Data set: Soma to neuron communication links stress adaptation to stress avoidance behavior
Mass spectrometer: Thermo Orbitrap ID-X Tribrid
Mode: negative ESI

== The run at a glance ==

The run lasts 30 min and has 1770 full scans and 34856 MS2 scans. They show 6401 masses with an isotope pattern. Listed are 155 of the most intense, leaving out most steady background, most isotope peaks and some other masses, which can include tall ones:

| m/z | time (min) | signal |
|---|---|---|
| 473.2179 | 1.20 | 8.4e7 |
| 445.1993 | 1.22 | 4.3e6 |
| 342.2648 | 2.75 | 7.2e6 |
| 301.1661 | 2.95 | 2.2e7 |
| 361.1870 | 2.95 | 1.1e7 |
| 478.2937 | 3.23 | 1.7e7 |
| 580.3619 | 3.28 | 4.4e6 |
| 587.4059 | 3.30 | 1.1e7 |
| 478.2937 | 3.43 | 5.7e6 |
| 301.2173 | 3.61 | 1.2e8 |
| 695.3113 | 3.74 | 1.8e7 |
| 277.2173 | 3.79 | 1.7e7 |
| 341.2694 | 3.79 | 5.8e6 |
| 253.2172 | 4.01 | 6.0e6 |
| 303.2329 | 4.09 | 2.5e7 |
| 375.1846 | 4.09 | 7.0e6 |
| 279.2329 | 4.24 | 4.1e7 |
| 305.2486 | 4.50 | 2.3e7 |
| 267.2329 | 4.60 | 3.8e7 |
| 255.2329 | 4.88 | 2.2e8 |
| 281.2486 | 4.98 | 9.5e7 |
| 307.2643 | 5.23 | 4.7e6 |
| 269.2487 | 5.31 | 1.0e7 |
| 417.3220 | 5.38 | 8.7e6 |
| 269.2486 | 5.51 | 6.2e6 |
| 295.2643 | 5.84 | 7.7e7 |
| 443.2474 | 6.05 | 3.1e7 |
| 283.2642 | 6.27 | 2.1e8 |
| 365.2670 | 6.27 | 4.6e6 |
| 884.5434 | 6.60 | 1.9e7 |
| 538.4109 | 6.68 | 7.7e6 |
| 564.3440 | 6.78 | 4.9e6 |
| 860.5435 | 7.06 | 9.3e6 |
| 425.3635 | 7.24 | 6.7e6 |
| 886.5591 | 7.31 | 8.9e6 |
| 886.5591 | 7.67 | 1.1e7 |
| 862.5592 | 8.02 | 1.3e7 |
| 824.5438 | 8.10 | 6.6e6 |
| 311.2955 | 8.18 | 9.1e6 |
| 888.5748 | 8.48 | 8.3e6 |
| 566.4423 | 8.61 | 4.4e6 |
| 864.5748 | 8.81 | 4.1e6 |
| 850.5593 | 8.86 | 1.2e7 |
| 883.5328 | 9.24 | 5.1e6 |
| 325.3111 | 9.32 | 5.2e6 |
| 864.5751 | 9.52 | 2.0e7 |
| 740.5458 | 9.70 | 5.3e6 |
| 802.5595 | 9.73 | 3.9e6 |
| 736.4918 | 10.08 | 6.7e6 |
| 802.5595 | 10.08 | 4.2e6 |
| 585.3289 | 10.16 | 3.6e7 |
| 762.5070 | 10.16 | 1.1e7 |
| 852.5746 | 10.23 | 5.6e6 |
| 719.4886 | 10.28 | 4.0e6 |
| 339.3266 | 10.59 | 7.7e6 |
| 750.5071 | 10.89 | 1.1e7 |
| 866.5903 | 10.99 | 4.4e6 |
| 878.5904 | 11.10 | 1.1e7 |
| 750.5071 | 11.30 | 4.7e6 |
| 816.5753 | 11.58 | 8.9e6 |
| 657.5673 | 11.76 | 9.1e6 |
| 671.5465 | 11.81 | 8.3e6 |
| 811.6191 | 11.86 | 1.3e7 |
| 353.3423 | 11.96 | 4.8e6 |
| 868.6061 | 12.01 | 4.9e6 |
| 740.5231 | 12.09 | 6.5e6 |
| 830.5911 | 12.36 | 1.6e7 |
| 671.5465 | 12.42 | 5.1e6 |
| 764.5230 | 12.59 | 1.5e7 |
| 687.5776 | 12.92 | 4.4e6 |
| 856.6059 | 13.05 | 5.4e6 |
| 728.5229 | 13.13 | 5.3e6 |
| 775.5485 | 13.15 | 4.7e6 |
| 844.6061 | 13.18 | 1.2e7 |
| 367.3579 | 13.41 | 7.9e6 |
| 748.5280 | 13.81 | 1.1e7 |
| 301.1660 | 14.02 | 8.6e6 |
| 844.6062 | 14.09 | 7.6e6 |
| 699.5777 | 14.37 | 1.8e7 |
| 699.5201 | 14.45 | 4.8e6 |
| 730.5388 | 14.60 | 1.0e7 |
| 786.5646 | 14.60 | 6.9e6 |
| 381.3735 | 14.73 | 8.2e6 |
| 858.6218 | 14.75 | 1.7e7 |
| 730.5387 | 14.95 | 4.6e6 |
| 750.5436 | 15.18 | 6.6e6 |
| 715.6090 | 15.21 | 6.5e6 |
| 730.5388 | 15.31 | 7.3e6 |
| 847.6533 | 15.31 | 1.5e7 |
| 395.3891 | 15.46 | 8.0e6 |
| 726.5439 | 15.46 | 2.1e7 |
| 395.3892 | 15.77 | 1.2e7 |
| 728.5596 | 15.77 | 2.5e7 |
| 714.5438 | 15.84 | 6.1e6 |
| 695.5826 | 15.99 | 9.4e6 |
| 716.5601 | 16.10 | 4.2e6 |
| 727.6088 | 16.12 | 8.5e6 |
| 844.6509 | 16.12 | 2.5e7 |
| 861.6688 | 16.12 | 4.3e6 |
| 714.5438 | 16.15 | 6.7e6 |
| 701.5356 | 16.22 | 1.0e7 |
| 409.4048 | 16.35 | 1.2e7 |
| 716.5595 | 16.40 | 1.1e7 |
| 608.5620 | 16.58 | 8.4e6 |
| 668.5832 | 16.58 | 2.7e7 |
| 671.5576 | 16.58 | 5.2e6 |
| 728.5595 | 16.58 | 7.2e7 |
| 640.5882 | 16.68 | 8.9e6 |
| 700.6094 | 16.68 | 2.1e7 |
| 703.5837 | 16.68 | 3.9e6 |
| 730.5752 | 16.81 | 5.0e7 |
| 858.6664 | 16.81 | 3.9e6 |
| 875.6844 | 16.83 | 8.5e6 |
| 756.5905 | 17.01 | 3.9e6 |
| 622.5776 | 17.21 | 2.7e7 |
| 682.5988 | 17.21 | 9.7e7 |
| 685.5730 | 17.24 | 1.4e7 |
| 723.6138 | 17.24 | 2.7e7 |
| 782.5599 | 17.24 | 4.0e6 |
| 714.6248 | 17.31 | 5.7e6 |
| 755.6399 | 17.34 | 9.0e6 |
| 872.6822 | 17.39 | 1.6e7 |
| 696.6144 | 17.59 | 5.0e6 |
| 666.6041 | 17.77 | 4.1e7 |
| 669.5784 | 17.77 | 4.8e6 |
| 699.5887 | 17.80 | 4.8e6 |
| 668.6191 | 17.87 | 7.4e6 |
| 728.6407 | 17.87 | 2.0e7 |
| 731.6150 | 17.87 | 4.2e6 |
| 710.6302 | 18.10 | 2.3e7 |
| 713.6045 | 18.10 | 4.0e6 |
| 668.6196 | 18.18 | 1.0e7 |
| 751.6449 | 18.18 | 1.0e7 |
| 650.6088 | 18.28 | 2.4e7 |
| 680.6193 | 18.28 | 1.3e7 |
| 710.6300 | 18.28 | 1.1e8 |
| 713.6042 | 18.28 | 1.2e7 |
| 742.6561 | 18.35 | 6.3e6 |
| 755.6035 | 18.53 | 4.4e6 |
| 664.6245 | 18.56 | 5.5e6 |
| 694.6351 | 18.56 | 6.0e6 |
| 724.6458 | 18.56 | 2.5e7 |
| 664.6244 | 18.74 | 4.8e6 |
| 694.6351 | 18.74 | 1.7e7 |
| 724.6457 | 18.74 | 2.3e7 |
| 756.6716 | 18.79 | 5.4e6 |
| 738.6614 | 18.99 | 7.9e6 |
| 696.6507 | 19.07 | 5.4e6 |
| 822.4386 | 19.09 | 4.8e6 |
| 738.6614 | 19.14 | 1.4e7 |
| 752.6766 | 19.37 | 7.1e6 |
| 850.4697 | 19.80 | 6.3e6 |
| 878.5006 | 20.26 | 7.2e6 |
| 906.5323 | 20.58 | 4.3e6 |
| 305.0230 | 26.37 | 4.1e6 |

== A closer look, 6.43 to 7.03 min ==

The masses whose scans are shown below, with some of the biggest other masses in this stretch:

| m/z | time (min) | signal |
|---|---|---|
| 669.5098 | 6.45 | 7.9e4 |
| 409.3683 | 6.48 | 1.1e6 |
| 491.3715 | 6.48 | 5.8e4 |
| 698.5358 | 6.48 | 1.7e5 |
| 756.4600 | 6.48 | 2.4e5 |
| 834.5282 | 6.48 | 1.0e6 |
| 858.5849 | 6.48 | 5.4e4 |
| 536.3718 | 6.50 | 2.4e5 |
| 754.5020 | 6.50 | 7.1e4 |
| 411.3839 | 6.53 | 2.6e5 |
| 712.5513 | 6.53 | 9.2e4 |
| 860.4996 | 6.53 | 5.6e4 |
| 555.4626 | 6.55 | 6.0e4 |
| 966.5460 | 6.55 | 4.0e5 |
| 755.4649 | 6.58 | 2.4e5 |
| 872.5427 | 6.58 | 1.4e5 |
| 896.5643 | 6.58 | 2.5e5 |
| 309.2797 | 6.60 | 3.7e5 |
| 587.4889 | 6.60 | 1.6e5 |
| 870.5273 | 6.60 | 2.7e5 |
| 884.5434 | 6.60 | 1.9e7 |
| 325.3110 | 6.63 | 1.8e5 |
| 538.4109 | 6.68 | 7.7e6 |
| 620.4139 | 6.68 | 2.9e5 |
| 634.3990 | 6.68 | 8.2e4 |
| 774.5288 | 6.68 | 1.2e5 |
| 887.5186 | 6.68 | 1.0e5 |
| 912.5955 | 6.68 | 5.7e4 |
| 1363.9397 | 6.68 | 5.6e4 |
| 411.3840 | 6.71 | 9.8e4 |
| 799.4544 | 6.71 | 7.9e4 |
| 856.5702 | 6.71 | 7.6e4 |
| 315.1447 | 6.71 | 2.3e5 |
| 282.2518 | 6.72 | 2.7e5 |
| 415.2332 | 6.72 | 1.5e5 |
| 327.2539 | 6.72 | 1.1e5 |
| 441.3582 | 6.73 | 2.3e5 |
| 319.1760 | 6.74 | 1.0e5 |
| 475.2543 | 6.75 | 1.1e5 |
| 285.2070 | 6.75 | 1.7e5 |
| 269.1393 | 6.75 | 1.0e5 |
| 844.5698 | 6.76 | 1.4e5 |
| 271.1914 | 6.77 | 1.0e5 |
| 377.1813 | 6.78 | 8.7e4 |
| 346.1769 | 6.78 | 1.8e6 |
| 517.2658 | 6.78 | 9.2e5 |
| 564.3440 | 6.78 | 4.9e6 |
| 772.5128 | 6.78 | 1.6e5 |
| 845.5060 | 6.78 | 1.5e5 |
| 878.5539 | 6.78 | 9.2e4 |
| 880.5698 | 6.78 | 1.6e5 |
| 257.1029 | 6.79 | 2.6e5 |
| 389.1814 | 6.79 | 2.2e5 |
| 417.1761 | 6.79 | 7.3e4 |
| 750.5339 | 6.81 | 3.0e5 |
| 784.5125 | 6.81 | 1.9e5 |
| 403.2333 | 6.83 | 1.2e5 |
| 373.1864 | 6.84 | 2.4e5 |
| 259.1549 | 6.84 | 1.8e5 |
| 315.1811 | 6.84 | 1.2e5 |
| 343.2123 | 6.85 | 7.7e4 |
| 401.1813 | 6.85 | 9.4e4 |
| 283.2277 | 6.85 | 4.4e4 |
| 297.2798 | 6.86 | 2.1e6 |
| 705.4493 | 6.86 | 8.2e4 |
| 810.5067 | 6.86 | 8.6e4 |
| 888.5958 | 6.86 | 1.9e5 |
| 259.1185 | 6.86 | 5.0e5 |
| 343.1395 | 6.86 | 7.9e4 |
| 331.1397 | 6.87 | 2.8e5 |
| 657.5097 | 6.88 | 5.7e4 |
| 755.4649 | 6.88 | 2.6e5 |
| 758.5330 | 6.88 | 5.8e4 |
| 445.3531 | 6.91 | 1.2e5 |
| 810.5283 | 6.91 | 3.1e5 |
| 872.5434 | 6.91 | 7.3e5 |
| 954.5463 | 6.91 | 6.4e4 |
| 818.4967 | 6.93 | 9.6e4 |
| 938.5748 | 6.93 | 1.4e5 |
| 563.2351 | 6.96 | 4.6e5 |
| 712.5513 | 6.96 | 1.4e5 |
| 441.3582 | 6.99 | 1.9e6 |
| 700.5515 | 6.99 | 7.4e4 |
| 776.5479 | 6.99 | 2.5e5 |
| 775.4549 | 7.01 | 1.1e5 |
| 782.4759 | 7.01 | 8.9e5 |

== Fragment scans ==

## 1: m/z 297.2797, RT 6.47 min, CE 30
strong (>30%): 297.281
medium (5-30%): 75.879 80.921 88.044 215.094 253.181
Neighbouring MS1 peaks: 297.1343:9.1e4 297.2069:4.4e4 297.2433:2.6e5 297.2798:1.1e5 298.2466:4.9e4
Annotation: Ion formula probably C19H37O2-. The spectrum may be mixed.

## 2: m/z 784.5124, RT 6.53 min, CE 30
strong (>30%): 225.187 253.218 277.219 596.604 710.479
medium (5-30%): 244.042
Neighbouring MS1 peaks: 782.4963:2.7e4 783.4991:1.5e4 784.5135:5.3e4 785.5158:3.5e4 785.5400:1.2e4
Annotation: PC 14:1_18:3, C40H72NO8P, [M+CH3COO]-; phosphatidylcholine by its class-specific fragments.

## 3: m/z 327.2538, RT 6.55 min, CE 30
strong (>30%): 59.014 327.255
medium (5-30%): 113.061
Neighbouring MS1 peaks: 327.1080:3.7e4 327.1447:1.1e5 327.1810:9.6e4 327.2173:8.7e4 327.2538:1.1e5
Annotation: Composition C19H35O4-; not identified further. Estimated probability 0.98.
Assigned peaks: 59.014 = C2H3O2-; 113.061 = C6H9O2-; 327.255 = C19H35O4- (precursor)

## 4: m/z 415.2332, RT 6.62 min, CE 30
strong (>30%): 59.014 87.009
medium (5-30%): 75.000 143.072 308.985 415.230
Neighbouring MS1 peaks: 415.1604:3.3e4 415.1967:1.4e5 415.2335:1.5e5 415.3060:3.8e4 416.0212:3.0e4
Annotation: Composition C21H35O8-; not identified further. Estimated probability 0.92.
Assigned peaks: 59.014 = C2H3O2-; 87.009 = C3H3O3-; 143.072 = C7H11O3-; 415.230 = C21H35O8- (precursor)

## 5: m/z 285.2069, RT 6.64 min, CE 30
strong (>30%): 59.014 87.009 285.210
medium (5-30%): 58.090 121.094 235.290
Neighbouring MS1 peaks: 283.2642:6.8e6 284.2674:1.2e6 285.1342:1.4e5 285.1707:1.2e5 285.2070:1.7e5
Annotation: Composition C16H29O4-; not identified further. Estimated probability 0.95.
Assigned peaks: 59.014 = C2H3O2-; 87.009 = C3H3O3-; 285.210 = C16H29O4- (precursor)

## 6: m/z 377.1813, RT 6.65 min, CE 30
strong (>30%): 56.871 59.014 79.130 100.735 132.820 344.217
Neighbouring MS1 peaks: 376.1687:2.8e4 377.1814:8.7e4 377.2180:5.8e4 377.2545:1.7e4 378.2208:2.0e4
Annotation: Ion formula probably C17H29O9-. A better scan would help confirm this. Some main peaks are unassigned, so the spectrum may be mixed.

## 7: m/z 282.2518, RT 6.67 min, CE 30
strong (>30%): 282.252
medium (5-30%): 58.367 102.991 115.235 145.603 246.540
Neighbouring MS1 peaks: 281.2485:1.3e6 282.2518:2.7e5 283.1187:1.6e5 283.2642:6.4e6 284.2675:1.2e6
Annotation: Ion formula probably C18H33O2-. The selected precursor is its M+1 isotope peak.

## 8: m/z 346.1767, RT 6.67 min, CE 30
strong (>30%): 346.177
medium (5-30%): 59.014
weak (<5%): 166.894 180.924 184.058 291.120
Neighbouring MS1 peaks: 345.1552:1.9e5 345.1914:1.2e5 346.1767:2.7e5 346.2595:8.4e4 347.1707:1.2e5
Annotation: Ion formula probably C18H24N3O4-. Estimated probability 0.51.
Assigned peaks: 59.014 = C2H3O2-; 346.177 = C18H24N3O4- (precursor)

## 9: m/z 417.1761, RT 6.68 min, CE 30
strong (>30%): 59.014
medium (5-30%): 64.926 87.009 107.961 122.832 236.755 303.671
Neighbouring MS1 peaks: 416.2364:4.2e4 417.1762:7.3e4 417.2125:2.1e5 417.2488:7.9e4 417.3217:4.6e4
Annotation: Ion formula probably C19H29O10-. Estimated probability 0.65. The spectrum may be mixed.
Assigned peaks: 59.014 = C2H3O2-; 87.009 = C3H3O3-

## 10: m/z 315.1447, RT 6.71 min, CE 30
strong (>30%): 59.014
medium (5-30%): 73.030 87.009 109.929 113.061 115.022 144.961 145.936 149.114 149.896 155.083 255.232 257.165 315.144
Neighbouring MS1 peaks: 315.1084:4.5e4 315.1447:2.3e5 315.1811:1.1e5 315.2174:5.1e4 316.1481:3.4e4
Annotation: Composition C15H23O7-; not identified further. A better scan would help confirm this. Estimated probability 0.93.
Assigned peaks: 59.014 = C2H3O2-; 73.030 = C3H5O2-; 87.009 = C3H3O3-; 113.061 = C6H9O2-; 315.144 = C15H23O7- (precursor)

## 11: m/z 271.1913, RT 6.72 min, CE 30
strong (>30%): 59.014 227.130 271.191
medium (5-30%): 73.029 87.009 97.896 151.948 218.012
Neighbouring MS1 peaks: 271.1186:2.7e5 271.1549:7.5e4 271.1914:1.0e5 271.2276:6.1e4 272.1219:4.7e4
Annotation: Ion formula probably C15H27O4-. The spectrum may be mixed.

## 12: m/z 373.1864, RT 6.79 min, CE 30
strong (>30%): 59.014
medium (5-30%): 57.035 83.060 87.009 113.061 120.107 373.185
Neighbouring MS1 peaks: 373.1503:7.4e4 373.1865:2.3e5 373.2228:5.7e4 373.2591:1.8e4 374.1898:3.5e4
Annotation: Composition C18H29O8-; not identified further. Estimated probability 0.98.
Assigned peaks: 57.035 = C3H5O-; 59.014 = C2H3O2-; 87.009 = C3H3O3-; 113.061 = C6H9O2-; 373.185 = C18H29O8- (precursor)

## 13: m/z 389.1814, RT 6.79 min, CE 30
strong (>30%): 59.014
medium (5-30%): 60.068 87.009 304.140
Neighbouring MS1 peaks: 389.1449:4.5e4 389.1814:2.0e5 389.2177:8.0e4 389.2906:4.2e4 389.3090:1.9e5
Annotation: Composition C18H29O9-; not identified further. Estimated probability 0.97.
Assigned peaks: 59.014 = C2H3O2-; 87.009 = C3H3O3-

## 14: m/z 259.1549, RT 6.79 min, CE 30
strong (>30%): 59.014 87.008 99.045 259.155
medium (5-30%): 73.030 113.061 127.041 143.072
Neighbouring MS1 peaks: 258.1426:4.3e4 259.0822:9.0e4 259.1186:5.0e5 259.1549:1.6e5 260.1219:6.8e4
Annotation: Composition C13H23O5-; not identified further. Estimated probability 1.00.
Assigned peaks: 59.014 = C2H3O2-; 73.030 = C3H5O2-; 87.008 = C3H3O3-; 99.045 = C5H7O2-; 113.061 = C6H9O2-; 127.041 = C6H7O3-; 143.072 = C7H11O3-; 259.155 = C13H23O5- (precursor)

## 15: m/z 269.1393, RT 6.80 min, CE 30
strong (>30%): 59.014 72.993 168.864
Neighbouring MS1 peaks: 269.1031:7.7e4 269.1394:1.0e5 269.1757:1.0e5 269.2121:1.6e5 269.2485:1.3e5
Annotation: Composition C14H21O5-; not identified further. Estimated probability 0.91.
Assigned peaks: 59.014 = C2H3O2-; 72.993 = C2HO3-

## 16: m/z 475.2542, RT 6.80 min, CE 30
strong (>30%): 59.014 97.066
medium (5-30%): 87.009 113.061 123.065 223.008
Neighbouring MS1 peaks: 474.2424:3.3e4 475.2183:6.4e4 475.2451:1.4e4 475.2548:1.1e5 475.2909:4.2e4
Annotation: Composition C23H39O10-; not identified further. Estimated probability 0.96.
Assigned peaks: 59.014 = C2H3O2-; 87.009 = C3H3O3-; 97.066 = C6H9O-; 113.061 = C6H9O2-

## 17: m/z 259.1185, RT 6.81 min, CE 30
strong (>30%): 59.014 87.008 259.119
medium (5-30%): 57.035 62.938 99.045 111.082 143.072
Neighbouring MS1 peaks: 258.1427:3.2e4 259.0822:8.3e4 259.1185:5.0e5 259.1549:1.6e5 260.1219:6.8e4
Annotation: Composition C12H19O6-; not identified further. Estimated probability 1.00.
Assigned peaks: 57.035 = C3H5O-; 59.014 = C2H3O2-; 87.008 = C3H3O3-; 99.045 = C5H7O2-; 111.082 = C7H11O-; 143.072 = C7H11O3-; 259.119 = C12H19O6- (precursor)

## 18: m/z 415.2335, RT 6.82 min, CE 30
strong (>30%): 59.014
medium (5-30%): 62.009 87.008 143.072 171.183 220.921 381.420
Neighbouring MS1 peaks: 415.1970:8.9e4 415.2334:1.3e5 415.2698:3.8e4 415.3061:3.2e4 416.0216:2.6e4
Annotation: Composition C21H35O8-; not identified further. Estimated probability 0.98.
Assigned peaks: 59.014 = C2H3O2-; 87.008 = C3H3O3-; 143.072 = C7H11O3-

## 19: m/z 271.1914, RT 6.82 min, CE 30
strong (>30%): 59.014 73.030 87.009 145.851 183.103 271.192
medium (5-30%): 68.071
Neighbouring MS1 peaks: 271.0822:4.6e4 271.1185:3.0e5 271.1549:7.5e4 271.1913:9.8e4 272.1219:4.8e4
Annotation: Composition C15H27O4-; not identified further. Estimated probability 0.99.
Assigned peaks: 59.014 = C2H3O2-; 73.030 = C3H5O2-; 87.009 = C3H3O3-; 183.103 = C10H15O3- (loss of C5H12O); 271.192 = C15H27O4- (precursor)

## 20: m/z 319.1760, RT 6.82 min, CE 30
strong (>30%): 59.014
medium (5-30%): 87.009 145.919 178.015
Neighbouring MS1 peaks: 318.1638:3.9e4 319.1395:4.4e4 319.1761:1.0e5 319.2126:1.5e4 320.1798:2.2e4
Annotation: Composition C15H27O7-; not identified further. Estimated probability 0.94.
Assigned peaks: 59.014 = C2H3O2-; 87.009 = C3H3O3-

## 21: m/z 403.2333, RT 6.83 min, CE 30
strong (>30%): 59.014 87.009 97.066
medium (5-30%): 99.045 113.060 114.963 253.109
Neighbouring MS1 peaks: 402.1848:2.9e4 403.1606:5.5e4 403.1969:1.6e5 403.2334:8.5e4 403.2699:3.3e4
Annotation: Composition C20H35O8-; not identified further. Estimated probability 0.98.
Assigned peaks: 59.014 = C2H3O2-; 87.009 = C3H3O3-; 97.066 = C6H9O-; 99.045 = C5H7O2-; 113.060 = C6H9O2-

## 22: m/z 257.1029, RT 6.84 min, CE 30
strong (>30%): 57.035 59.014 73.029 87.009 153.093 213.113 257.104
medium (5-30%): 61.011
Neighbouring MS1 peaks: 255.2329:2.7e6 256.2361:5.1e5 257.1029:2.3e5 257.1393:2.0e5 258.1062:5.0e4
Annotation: Composition C12H17O6-; not identified further. Estimated probability 0.99.
Assigned peaks: 57.035 = C3H5O-; 59.014 = C2H3O2-; 73.029 = C3H5O2-; 87.009 = C3H3O3-; 153.093 = C9H13O2-; 213.113 = C11H17O4- (loss of CO2); 257.104 = C12H17O6- (precursor)

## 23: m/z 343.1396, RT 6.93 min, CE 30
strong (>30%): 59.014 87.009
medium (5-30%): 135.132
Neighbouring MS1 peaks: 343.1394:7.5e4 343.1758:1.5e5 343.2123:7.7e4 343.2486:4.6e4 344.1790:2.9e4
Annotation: Composition C16H23O8-; not identified further. Estimated probability 0.96.
Assigned peaks: 59.014 = C2H3O2-; 87.009 = C3H3O3-

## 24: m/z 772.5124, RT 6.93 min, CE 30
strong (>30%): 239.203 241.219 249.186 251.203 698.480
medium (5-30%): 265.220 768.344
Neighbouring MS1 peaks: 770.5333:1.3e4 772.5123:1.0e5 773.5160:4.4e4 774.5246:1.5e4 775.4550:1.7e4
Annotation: Lipid: PC 15:1_16:2 (C39H72NO8P, [M+CH3COO]-).
Assigned peaks: 249.186 = C16H25O2-; 251.203 = C16H27O2-

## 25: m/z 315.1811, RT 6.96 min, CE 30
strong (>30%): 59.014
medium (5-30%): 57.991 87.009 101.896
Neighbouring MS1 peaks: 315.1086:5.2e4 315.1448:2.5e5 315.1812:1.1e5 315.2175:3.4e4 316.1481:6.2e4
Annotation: Composition C16H27O6-; not identified further. Estimated probability 0.92.
Assigned peaks: 59.014 = C2H3O2-; 87.009 = C3H3O3-

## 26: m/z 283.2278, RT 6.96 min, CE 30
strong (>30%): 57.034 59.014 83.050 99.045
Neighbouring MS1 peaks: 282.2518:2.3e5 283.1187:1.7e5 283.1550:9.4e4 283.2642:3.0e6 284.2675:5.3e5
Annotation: Composition C17H31O3-; not identified further. Estimated probability 0.95.
Assigned peaks: 57.034 = C3H5O-; 59.014 = C2H3O2-; 83.050 = C5H7O-; 99.045 = C5H7O2-

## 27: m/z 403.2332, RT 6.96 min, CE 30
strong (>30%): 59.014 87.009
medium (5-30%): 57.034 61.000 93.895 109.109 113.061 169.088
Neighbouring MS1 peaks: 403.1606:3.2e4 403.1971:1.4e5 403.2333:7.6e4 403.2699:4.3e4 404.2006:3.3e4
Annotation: Composition C20H35O8-; not identified further. Estimated probability 0.99.
Assigned peaks: 57.034 = C3H5O-; 59.014 = C2H3O2-; 87.009 = C3H3O3-; 113.061 = C6H9O2-

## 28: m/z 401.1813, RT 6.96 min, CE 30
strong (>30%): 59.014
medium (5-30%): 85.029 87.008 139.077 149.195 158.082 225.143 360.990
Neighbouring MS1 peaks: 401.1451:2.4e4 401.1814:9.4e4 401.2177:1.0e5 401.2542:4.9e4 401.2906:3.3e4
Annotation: Composition C19H29O9-; not identified further. Estimated probability 0.92.
Assigned peaks: 59.014 = C2H3O2-; 85.029 = C4H5O2-; 87.008 = C3H3O3-; 139.077 = C8H11O2-

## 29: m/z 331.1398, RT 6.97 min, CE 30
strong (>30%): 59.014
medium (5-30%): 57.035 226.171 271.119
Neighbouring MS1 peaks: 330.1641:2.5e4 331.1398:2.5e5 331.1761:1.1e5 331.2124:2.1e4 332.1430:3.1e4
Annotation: Composition C15H23O8-; not identified further. Estimated probability 0.99.
Assigned peaks: 57.035 = C3H5O-; 59.014 = C2H3O2-; 271.119 = C13H19O6- (loss of C2H4O2)

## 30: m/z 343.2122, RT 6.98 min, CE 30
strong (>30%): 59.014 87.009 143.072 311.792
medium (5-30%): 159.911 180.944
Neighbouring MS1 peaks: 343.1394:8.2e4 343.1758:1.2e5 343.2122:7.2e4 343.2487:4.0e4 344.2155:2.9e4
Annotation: Composition C18H31O6-; not identified further. Estimated probability 0.93.
Assigned peaks: 59.014 = C2H3O2-; 87.009 = C3H3O3-; 143.072 = C7H11O3-

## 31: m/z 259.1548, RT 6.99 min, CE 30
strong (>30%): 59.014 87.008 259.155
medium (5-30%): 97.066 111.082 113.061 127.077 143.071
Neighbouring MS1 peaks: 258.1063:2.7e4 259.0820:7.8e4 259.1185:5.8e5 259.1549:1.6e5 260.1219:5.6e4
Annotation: Composition C13H23O5-; not identified further. Estimated probability 0.99.
Assigned peaks: 59.014 = C2H3O2-; 87.008 = C3H3O3-; 97.066 = C6H9O-; 111.082 = C7H11O-; 113.061 = C6H9O2-; 127.077 = C7H11O2-; 143.071 = C7H11O3-; 259.155 = C13H23O5- (precursor)

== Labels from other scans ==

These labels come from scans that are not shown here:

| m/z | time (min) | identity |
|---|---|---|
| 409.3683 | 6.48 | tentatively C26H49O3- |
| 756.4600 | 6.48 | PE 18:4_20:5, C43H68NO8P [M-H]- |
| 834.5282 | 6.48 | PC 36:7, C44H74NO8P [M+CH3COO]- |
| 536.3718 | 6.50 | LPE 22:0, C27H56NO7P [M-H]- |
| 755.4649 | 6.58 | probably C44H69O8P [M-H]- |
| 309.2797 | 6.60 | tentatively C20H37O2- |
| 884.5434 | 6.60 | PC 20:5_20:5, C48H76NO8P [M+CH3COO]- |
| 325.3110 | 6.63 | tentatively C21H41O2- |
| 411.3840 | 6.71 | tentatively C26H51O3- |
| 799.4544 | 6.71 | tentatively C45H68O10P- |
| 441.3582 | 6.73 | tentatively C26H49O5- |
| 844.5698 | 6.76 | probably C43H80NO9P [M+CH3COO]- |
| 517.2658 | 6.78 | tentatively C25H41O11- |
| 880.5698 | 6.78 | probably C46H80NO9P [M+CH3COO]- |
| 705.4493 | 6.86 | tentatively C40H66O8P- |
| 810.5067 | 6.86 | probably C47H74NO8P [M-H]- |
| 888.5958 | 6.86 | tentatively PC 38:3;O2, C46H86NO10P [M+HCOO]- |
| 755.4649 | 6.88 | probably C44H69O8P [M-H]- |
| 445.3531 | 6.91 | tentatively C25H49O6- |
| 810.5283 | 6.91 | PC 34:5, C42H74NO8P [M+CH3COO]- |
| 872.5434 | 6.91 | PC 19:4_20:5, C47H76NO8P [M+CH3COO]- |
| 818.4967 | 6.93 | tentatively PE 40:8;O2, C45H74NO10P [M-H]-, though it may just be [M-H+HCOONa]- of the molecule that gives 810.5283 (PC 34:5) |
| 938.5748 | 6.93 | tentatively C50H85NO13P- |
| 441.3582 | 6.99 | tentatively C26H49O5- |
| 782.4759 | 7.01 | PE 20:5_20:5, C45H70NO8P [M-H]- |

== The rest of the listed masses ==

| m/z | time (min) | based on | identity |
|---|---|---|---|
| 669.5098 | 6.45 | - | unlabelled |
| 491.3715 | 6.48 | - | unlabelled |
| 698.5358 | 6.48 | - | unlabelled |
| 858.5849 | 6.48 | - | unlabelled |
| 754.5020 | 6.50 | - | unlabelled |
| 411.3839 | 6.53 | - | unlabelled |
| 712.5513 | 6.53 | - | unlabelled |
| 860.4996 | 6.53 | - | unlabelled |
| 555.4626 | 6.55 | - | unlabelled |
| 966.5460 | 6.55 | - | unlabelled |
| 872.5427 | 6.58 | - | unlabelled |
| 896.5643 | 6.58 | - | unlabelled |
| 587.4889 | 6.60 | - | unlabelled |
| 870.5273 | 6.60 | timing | probably [M+HCOO]- of the molecule that gives 884.5434 (PC 20:5_20:5) |
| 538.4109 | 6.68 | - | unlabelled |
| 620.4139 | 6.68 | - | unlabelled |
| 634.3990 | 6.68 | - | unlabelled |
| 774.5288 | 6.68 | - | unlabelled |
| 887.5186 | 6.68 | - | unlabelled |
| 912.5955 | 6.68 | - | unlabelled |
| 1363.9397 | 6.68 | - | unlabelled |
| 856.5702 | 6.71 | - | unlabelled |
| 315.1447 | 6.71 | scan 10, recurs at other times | probably C15H23O7- (perhaps background, or a peak's tail) |
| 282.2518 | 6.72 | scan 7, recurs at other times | perhaps an isotope peak of C18H33O2- (perhaps background, or a peak's tail) |
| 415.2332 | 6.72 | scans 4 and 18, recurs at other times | C21H35O8- (perhaps background, or a peak's tail) |
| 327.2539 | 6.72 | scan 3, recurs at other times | C19H35O4- (perhaps background, or a peak's tail) |
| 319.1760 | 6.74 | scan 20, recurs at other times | C15H27O7- (perhaps background, or a peak's tail) |
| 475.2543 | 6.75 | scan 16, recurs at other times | C23H39O10- (perhaps background, or a peak's tail) |
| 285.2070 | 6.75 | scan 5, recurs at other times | C16H29O4- (perhaps background, or a peak's tail) |
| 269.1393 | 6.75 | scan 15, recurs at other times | C14H21O5- (perhaps background, or a peak's tail) |
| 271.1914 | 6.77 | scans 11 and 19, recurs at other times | tentatively C15H27O4- (the spectrum may be mixed) (perhaps background, or a peak's tail) |
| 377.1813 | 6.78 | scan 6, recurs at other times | tentatively C17H29O9- (the spectrum may be mixed) (perhaps background, or a peak's tail) |
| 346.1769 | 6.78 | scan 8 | tentatively C18H24N3O4- |
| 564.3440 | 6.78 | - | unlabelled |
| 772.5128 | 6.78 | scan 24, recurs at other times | PC 15:1_16:2, C39H72NO8P [M+CH3COO]- (perhaps background, or a peak's tail) |
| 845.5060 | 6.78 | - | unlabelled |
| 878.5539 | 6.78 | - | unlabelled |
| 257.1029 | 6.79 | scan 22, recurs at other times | C12H17O6- (perhaps background, or a peak's tail) |
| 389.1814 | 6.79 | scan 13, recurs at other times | C18H29O9- (perhaps background, or a peak's tail) |
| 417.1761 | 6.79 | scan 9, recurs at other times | tentatively C19H29O10- (the spectrum may be mixed) (perhaps background, or a peak's tail) |
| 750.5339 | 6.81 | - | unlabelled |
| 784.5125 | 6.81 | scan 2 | PC 14:1_18:3, C40H72NO8P [M+CH3COO]- |
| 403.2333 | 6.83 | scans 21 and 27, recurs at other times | C20H35O8- (perhaps background, or a peak's tail) |
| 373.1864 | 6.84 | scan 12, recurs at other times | C18H29O8- (perhaps background, or a peak's tail) |
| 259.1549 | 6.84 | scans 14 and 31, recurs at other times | C13H23O5- (perhaps background, or a peak's tail) |
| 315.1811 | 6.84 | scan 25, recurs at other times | C16H27O6- (perhaps background, or a peak's tail) |
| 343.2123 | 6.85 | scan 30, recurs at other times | C18H31O6- (perhaps background, or a peak's tail) |
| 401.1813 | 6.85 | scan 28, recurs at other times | C19H29O9- (perhaps background, or a peak's tail) |
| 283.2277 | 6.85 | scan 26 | C17H31O3- |
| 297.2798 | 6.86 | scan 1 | tentatively C19H37O2- (the spectrum may be mixed) |
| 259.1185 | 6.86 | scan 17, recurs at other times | C12H19O6- (perhaps background, or a peak's tail) |
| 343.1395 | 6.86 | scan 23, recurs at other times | C16H23O8- (perhaps background, or a peak's tail) |
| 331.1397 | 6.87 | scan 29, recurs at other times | C15H23O8- (perhaps background, or a peak's tail) |
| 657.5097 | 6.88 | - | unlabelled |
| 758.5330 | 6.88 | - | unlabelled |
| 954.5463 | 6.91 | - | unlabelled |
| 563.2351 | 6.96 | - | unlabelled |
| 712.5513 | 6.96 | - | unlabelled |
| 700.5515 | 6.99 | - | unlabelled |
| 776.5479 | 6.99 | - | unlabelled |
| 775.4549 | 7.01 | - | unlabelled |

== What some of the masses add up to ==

- At 6.60 min, 2 masses probably come from one molecule, PC 20:5_20:5 (C48H76NO8P): 884.5434 [M+CH3COO]- and 870.5273 [M+HCOO]-.